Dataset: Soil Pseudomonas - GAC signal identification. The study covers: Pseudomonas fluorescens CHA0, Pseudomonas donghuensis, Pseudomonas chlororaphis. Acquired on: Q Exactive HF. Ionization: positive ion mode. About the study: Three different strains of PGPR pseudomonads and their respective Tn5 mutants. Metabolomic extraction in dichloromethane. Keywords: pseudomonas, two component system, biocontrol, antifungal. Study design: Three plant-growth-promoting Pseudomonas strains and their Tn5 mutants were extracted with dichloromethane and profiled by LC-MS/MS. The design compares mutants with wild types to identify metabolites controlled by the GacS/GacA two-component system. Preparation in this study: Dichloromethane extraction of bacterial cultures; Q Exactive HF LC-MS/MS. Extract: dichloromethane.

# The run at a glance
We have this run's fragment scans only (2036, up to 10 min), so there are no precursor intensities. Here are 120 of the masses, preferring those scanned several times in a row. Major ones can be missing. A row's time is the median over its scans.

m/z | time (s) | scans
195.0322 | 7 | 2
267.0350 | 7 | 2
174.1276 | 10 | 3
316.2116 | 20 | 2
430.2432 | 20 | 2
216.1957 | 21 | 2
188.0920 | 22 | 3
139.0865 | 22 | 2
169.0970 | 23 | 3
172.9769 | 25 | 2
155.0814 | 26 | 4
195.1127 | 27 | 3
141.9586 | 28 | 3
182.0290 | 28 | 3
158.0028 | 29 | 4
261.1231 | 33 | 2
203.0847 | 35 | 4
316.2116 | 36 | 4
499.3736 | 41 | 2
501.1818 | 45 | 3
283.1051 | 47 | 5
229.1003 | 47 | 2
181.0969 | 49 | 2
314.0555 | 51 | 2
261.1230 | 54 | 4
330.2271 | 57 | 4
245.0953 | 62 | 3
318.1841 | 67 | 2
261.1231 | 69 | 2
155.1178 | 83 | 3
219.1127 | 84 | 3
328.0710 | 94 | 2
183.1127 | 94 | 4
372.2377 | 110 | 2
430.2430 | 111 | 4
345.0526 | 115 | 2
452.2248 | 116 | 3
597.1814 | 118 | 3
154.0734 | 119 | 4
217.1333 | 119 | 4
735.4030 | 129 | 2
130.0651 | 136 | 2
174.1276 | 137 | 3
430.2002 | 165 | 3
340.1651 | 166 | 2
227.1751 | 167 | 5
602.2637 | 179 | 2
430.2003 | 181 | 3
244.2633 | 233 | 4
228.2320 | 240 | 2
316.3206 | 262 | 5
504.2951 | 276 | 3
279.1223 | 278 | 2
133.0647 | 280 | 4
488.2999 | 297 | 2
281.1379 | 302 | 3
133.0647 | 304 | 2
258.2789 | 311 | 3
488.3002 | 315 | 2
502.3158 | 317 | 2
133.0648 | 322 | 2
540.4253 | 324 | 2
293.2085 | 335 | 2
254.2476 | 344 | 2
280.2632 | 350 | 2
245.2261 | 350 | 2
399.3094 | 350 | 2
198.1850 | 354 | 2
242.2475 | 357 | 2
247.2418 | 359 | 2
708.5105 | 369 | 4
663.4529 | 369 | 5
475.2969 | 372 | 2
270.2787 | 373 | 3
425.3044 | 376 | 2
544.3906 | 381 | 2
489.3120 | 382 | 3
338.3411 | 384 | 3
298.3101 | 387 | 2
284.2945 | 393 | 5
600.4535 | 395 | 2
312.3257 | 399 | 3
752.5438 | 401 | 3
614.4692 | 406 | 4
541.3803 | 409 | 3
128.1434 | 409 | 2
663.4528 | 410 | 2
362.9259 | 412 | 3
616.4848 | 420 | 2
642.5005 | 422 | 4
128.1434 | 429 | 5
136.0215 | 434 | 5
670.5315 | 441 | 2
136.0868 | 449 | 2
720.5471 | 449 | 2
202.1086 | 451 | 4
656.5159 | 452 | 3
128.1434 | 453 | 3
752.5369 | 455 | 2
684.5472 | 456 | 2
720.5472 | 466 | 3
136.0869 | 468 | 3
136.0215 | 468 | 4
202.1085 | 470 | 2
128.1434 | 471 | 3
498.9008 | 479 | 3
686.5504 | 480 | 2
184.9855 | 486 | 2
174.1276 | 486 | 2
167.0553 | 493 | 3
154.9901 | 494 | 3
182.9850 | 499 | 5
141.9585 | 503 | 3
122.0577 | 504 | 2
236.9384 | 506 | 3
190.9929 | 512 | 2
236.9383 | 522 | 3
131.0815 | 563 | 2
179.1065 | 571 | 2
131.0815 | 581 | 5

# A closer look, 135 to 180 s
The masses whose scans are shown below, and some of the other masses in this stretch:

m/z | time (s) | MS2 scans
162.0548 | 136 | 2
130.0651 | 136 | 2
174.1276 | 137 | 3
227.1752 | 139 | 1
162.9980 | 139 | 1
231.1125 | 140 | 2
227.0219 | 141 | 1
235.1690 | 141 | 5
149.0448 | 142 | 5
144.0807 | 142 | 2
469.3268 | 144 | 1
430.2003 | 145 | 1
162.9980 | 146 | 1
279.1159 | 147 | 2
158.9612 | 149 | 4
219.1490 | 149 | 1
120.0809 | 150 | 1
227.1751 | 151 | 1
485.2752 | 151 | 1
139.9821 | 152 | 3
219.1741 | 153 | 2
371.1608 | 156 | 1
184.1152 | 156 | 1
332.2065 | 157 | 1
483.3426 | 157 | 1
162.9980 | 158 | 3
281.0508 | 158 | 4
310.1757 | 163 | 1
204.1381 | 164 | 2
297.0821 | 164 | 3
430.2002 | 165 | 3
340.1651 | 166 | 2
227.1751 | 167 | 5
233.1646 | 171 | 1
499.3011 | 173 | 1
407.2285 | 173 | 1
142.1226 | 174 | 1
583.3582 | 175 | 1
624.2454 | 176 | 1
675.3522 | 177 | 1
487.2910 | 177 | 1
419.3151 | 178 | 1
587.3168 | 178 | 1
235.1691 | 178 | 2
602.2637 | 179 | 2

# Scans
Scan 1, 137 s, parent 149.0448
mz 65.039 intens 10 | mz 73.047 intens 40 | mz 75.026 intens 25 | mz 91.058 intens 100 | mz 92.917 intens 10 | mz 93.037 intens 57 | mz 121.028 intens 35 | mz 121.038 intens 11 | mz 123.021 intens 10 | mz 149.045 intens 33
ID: Unknown.

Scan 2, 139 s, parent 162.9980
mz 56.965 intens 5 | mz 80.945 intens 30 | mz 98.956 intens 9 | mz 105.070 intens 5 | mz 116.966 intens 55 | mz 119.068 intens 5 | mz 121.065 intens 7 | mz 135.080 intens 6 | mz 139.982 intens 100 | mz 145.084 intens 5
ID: Likely inorganic or metal-containing ion. (p = 0.80)

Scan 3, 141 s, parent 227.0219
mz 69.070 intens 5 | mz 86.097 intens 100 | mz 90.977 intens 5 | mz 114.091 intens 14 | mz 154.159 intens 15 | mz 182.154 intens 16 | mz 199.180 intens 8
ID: No confident match or formula.

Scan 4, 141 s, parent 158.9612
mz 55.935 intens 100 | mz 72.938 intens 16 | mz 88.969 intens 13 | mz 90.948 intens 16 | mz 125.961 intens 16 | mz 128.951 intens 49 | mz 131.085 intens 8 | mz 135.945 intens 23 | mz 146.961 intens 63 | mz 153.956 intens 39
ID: Likely inorganic or metal-containing ion. (p = 0.80)

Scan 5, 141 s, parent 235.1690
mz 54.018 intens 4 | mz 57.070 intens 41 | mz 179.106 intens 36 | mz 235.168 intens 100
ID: Likely 3,5-Ditert-butyl-4-hydroxybenzaldehyde, CC(C)(C)c1cc(C=O)cc(C(C)(C)C)c1O or a close isomer (C15H22O2, [M+H]+). (p = 0.84).
Candidates for C15H22O2 [M+H]+, with the chance of each:
3,5-Ditert-butyl-4-hydroxybenzaldehyde, CC(C)(C)c1cc(C=O)cc(C(C)(C)C)c1O, p=0.48
3,5-Di-tert-butylsalicylaldehyde, CC(C)(C)c1cc(C=O)c(O)c(C(C)(C)C)c1, p=0.12
none of these, p=0.40
Peak assignments:
235.168 C15H23O2+ precursor
179.106 C11H15O2+ loss of C4H8
57.070 C4H9+

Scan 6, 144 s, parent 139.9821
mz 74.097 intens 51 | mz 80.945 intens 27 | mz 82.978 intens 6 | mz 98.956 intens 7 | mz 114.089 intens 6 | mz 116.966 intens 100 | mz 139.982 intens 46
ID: Likely inorganic or metal-containing ion. (p = 0.80)

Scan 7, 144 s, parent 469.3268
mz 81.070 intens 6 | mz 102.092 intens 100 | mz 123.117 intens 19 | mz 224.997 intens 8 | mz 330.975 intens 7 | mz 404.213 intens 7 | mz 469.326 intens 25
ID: Ion formula probably C25H45N2O6+. (p = 0.52).
Peak assignments:
469.326 C25H45N2O6+ precursor
123.117 C9H15+
102.092 C5H12NO+
81.070 C6H9+

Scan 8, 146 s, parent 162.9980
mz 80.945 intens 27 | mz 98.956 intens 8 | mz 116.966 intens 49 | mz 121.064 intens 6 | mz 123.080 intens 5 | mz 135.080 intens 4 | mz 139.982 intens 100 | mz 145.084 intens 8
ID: Likely inorganic or metal-containing ion. (p = 0.80)

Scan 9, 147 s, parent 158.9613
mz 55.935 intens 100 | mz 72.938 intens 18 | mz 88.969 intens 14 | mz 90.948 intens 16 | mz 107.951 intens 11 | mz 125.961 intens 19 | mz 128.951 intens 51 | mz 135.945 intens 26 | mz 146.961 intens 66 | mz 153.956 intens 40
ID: Likely salt cluster ion. (p = 0.80)

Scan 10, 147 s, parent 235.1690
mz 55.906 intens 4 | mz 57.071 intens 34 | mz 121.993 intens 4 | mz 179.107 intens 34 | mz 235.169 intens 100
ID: [M+H]+ of C15H22O2; a weak lead is 3,5-Ditert-butyl-4-hydroxybenzaldehyde, CC(C)(C)c1cc(C=O)cc(C(C)(C)C)c1O or something close to it. (p = 0.52).
Candidates for C15H22O2 [M+H]+, with the chance of each:
3,5-Ditert-butyl-4-hydroxybenzaldehyde, CC(C)(C)c1cc(C=O)cc(C(C)(C)C)c1O, p=0.47
3,5-Di-tert-butylsalicylaldehyde, CC(C)(C)c1cc(C=O)c(O)c(C(C)(C)C)c1, p=0.08
none of these, p=0.45
Peak assignments:
235.169 C15H23O2+ precursor
179.107 C11H15O2+ loss of C4H8
57.071 C4H9+

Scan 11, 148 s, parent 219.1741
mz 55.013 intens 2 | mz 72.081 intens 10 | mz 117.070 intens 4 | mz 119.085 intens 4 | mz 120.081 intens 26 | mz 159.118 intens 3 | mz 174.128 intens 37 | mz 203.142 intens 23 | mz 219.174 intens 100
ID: By mass alone: 174.128 C12H16N+, 159.118 C12H15+, 117.070 C9H9+.

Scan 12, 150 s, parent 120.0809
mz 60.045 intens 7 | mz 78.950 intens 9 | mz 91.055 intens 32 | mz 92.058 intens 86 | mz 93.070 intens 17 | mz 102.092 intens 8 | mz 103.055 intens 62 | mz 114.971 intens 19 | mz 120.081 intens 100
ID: Composition C8H10N+; not identified further.

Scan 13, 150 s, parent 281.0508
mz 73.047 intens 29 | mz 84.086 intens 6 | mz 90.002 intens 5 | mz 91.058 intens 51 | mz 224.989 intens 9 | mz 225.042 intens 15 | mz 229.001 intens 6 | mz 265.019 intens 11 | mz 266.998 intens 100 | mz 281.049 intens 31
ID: Likely siloxane background ion. (p = 0.95)

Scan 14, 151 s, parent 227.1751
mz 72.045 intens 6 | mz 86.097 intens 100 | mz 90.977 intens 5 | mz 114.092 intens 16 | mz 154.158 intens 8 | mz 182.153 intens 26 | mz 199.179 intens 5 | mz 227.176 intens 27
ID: [M+H]+ of C12H22N2O2; a weak lead is Cyclo(L-leucyl-leucyl), CC(C)CC1NC(=O)C(CC(C)C)NC1=O or something close to it. (p = 0.50). Likely class: Carboxylic acids and derivatives.
Peak assignments:
227.176 C12H23N2O2+ precursor
182.153 C11H20NO+ loss of CH3NO
154.158 C10H20N+ loss of C2H3NO2
114.092 C6H12NO+
86.097 C5H12N+
72.045 C3H6NO+

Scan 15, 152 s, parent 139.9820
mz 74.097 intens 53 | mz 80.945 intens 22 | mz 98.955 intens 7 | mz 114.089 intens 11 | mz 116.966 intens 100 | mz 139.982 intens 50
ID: Likely inorganic or metal-containing ion. (p = 0.80)

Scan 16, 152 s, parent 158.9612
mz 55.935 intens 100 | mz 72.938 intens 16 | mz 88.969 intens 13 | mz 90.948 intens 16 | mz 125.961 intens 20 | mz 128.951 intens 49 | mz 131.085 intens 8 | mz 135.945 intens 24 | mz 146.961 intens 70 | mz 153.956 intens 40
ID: Likely inorganic or metal-containing ion. (p = 0.80)

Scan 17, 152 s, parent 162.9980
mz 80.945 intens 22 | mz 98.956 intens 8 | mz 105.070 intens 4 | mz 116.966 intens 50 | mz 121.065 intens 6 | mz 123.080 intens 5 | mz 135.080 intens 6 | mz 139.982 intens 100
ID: Likely inorganic or metal-containing ion. (p = 0.80)

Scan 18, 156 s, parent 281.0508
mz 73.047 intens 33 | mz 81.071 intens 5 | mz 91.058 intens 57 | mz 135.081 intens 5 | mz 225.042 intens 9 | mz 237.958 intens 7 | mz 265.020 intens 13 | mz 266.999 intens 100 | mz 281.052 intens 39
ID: Likely siloxane background ion. (p = 0.95)

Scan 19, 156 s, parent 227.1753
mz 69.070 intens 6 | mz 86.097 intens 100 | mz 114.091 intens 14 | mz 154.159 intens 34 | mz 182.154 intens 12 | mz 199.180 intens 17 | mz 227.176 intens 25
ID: [M+H]+ of C12H22N2O2; a weak lead is Cyclo(L-leucyl-leucyl), CC(C)CC1NC(=O)C(CC(C)C)NC1=O or something close to it. (p = 0.51). Likely class: Carboxylic acids and derivatives.
Peak assignments:
227.176 C12H23N2O2+ precursor
199.180 C11H23N2O+ loss of CO
182.154 C11H20NO+ loss of CH3NO
154.159 C10H20N+ loss of C2H3NO2
114.091 C6H12NO+
86.097 C5H12N+
69.070 C5H9+

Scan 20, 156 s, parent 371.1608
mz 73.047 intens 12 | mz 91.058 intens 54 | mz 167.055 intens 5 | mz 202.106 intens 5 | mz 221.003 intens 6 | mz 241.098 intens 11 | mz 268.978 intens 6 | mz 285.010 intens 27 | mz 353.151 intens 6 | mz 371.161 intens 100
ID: Likely siloxane background ion. (p = 0.95)

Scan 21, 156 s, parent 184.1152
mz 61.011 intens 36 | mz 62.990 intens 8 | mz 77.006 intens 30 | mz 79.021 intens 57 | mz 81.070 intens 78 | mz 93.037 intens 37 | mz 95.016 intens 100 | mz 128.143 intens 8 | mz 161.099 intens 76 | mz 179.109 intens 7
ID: By mass alone: 81.070 C6H9+.

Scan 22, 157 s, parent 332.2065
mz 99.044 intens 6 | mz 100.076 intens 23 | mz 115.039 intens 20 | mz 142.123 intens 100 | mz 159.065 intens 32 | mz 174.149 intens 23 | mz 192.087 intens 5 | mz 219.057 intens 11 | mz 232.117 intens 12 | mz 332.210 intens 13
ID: Ion formula probably C16H30NO6+. (p = 0.83).
Peak assignments:
332.210 C16H30NO6+ precursor
232.117 C10H18NO5+
192.087 C7H14NO5+
174.149 C9H20NO2+
159.065 C7H11O4+
142.123 C8H16NO+
115.039 C5H7O3+
100.076 C5H10NO+
99.044 C5H7O2+

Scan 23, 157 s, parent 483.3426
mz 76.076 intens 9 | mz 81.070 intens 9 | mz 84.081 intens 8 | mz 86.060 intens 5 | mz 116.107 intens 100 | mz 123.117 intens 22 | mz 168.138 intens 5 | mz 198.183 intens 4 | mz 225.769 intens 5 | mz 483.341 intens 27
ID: Ranked ion formulas (unconfirmed): C26H47N2O6+ 0.76. If C26H47N2O6+: fragments: 168.138 C10H18NO+, 123.117 C9H15+, 116.107 C6H14NO+, 86.060 C4H8NO+, 84.081 C5H10N+, 81.070 C6H9+, 76.076 C3H10NO+.

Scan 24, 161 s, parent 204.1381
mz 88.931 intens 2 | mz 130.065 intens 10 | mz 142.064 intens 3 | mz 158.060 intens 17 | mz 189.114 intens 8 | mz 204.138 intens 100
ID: Ion formula probably C13H18NO+.

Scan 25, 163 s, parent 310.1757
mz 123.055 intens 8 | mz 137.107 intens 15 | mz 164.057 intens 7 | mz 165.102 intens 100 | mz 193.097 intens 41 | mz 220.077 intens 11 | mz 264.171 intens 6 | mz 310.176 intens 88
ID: C15H24N3O4+; most likely C15H23N3O4 as [M+H]+. No structure assigned. (p = 0.85). Likely class: Carboxylic acids and derivatives.
Peak assignments:
310.176 C15H24N3O4+ precursor
264.171 C14H22N3O2+ loss of CH2O2
193.097 C10H13N2O2+
165.102 C9H13N2O+
137.107 C8H13N2+
123.055 C6H7N2O+

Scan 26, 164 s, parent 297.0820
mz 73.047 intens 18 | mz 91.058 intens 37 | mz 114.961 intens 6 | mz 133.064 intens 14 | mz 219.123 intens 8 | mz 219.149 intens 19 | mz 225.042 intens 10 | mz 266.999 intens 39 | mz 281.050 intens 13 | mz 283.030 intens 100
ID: Likely iron adduct ion: FeC10H25O4S+. (p = 0.68)

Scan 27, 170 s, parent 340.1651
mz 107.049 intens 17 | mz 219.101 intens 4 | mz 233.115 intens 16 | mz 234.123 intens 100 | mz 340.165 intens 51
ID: C19H22N3O3+; most likely C19H21N3O3 as [M+H]+. No structure assigned. (p = 0.81).
Peak assignments:
340.165 C19H22N3O3+ precursor
234.123 C12H16N3O2+
233.115 C12H15N3O2+•
107.049 C7H7O+

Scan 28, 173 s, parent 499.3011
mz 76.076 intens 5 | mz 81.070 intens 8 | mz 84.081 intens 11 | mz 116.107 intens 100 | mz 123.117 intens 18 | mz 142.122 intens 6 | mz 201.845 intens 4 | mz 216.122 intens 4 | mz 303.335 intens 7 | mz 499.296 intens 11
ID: By mass alone: 123.117 C9H15+, 116.107 C6H14NO+, 84.081 C5H10N+, 81.070 C6H9+.

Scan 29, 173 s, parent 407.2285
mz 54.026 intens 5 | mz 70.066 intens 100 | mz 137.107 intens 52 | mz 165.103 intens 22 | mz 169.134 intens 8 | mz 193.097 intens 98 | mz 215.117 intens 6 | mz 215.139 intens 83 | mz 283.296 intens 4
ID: C20H31N4O5+; most likely C20H30N4O5 as [M+H]+. No structure assigned. (p = 0.84).
Peak assignments:
215.139 C10H19N2O3+
193.097 C10H13N2O2+
169.134 C9H17N2O+
165.103 C9H13N2O+
137.107 C8H13N2+
70.066 C4H8N+

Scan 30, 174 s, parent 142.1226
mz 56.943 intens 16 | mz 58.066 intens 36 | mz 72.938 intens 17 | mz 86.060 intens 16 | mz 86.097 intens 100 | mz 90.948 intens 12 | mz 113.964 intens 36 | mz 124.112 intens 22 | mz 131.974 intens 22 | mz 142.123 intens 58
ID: C8H16NO+; most likely C8H15NO as [M+H]+. No structure assigned. (p = 0.80).
Peak assignments:
142.123 C8H16NO+ precursor
124.112 C8H14N+ loss of H2O
86.097 C5H12N+ loss of C3H4O
86.060 C4H8NO+ loss of C4H8
58.066 C3H8N+ loss of C5H8O

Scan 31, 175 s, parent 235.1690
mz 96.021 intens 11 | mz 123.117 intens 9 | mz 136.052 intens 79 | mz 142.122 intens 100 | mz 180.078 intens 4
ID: Ion formula probably C15H23O2+. Some main peaks are unassigned, so the spectrum may be mixed.

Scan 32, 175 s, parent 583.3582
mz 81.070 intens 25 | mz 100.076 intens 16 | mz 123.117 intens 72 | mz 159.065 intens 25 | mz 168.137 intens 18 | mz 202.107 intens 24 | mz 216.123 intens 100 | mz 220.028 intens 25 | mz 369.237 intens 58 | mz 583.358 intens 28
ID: By mass alone: 159.065 C7H11O4+, 123.117 C9H15+, 100.076 C5H10NO+, 81.070 C6H9+.

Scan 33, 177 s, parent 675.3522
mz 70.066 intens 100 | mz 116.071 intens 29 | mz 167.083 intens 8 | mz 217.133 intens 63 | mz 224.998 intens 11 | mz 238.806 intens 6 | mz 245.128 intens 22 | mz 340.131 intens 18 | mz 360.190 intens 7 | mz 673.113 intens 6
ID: By mass alone: 116.071 C5H10NO2+, 70.066 C4H8N+.

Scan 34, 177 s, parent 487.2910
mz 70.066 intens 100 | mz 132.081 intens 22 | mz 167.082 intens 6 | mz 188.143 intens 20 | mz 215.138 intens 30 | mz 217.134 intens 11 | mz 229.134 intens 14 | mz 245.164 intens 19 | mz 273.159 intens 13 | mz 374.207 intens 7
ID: By mass alone: 167.082 C8H11N2O2+, 132.081 C9H10N+, 70.066 C4H8N+.

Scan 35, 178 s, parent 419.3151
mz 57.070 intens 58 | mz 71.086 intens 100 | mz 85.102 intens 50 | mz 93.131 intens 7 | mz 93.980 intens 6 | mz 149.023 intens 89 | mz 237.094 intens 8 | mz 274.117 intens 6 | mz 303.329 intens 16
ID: C26H43O4+; most likely C26H42O4 as [M+H]+. No structure assigned. (p = 0.97). Likely class: Benzene and substituted derivatives.
Peak assignments:
149.023 C8H5O3+
85.102 C6H13+
71.086 C5H11+
57.070 C4H9+

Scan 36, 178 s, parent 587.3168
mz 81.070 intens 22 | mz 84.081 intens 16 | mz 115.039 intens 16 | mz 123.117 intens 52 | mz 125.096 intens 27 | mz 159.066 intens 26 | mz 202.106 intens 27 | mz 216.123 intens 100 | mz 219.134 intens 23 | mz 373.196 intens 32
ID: By mass alone: 159.066 C7H11O4+, 125.096 C8H13O+, 123.117 C9H15+, 115.039 C5H7O3+, 84.081 C5H10N+, 81.070 C6H9+.

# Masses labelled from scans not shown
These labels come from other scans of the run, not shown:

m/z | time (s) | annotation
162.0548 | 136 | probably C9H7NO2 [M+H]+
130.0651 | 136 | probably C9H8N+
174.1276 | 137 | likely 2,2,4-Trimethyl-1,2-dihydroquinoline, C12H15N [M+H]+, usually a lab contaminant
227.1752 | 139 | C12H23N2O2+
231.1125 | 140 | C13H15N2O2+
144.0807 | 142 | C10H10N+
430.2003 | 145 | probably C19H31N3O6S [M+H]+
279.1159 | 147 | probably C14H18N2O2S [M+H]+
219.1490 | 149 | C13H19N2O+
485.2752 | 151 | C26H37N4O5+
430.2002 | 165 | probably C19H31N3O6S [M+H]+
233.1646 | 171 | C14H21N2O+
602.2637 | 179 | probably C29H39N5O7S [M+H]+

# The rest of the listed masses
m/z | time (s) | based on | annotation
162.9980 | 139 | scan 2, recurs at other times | probably an inorganic or metal-containing ion (perhaps background, or a peak's tail)
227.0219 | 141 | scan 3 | unknown
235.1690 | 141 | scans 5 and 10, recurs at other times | likely 3,5-Ditert-butyl-4-hydroxybenzaldehyde or an isomer, C15H22O2 [M+H]+, usually a lab contaminant (perhaps background, or a peak's tail)
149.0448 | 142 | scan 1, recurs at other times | unknown (perhaps background, or a peak's tail)
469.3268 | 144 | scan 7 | tentatively C25H45N2O6+
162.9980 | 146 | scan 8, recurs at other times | probably an inorganic or metal-containing ion (perhaps background, or a peak's tail)
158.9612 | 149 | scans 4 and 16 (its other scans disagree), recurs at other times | probably an inorganic or metal-containing ion (perhaps background, or a peak's tail)
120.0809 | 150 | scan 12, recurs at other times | probably C8H10N+ (perhaps background, or a peak's tail)
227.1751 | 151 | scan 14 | tentatively Cyclo(L-leucyl-leucyl) or an isomer, C12H22N2O2 [M+H]+
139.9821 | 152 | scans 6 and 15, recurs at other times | probably an inorganic or metal-containing ion (perhaps background, or a peak's tail)
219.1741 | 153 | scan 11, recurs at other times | unknown (perhaps background, or a peak's tail)
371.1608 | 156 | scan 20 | probably a siloxane background ion
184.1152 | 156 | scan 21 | unknown
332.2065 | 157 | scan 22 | tentatively C16H30NO6+
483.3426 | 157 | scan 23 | unknown
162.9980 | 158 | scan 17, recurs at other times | probably an inorganic or metal-containing ion (perhaps background, or a peak's tail)
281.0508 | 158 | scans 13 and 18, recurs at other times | probably a siloxane background ion (perhaps background, or a peak's tail)
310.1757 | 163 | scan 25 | probably C15H23N3O4 [M+H]+
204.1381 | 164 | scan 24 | tentatively C13H18NO+
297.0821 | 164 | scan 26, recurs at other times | probably an iron adduct ion (perhaps background, or a peak's tail)
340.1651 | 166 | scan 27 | probably C19H21N3O3 [M+H]+
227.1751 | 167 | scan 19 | tentatively Cyclo(L-leucyl-leucyl) or an isomer, C12H22N2O2 [M+H]+
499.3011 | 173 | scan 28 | unknown
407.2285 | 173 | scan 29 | probably C20H30N4O5 [M+H]+
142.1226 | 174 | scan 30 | probably C8H15NO [M+H]+
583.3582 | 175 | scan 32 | unknown
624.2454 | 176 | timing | probably [M+Na]+ of the molecule that gives 602.2637 (C29H39N5O7S)
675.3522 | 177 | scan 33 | unknown
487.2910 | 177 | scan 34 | unknown
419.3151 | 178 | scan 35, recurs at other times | probably C26H42O4 [M+H]+ (perhaps background, or a peak's tail)
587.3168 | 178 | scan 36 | unknown
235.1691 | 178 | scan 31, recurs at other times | tentatively C15H23O2+ (the spectrum may be mixed) (perhaps background, or a peak's tail)

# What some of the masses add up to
- At 179 s, 2 masses probably come from one molecule, C29H39N5O7S: 602.2637 [M+H]+ and 624.2454 [M+Na]+.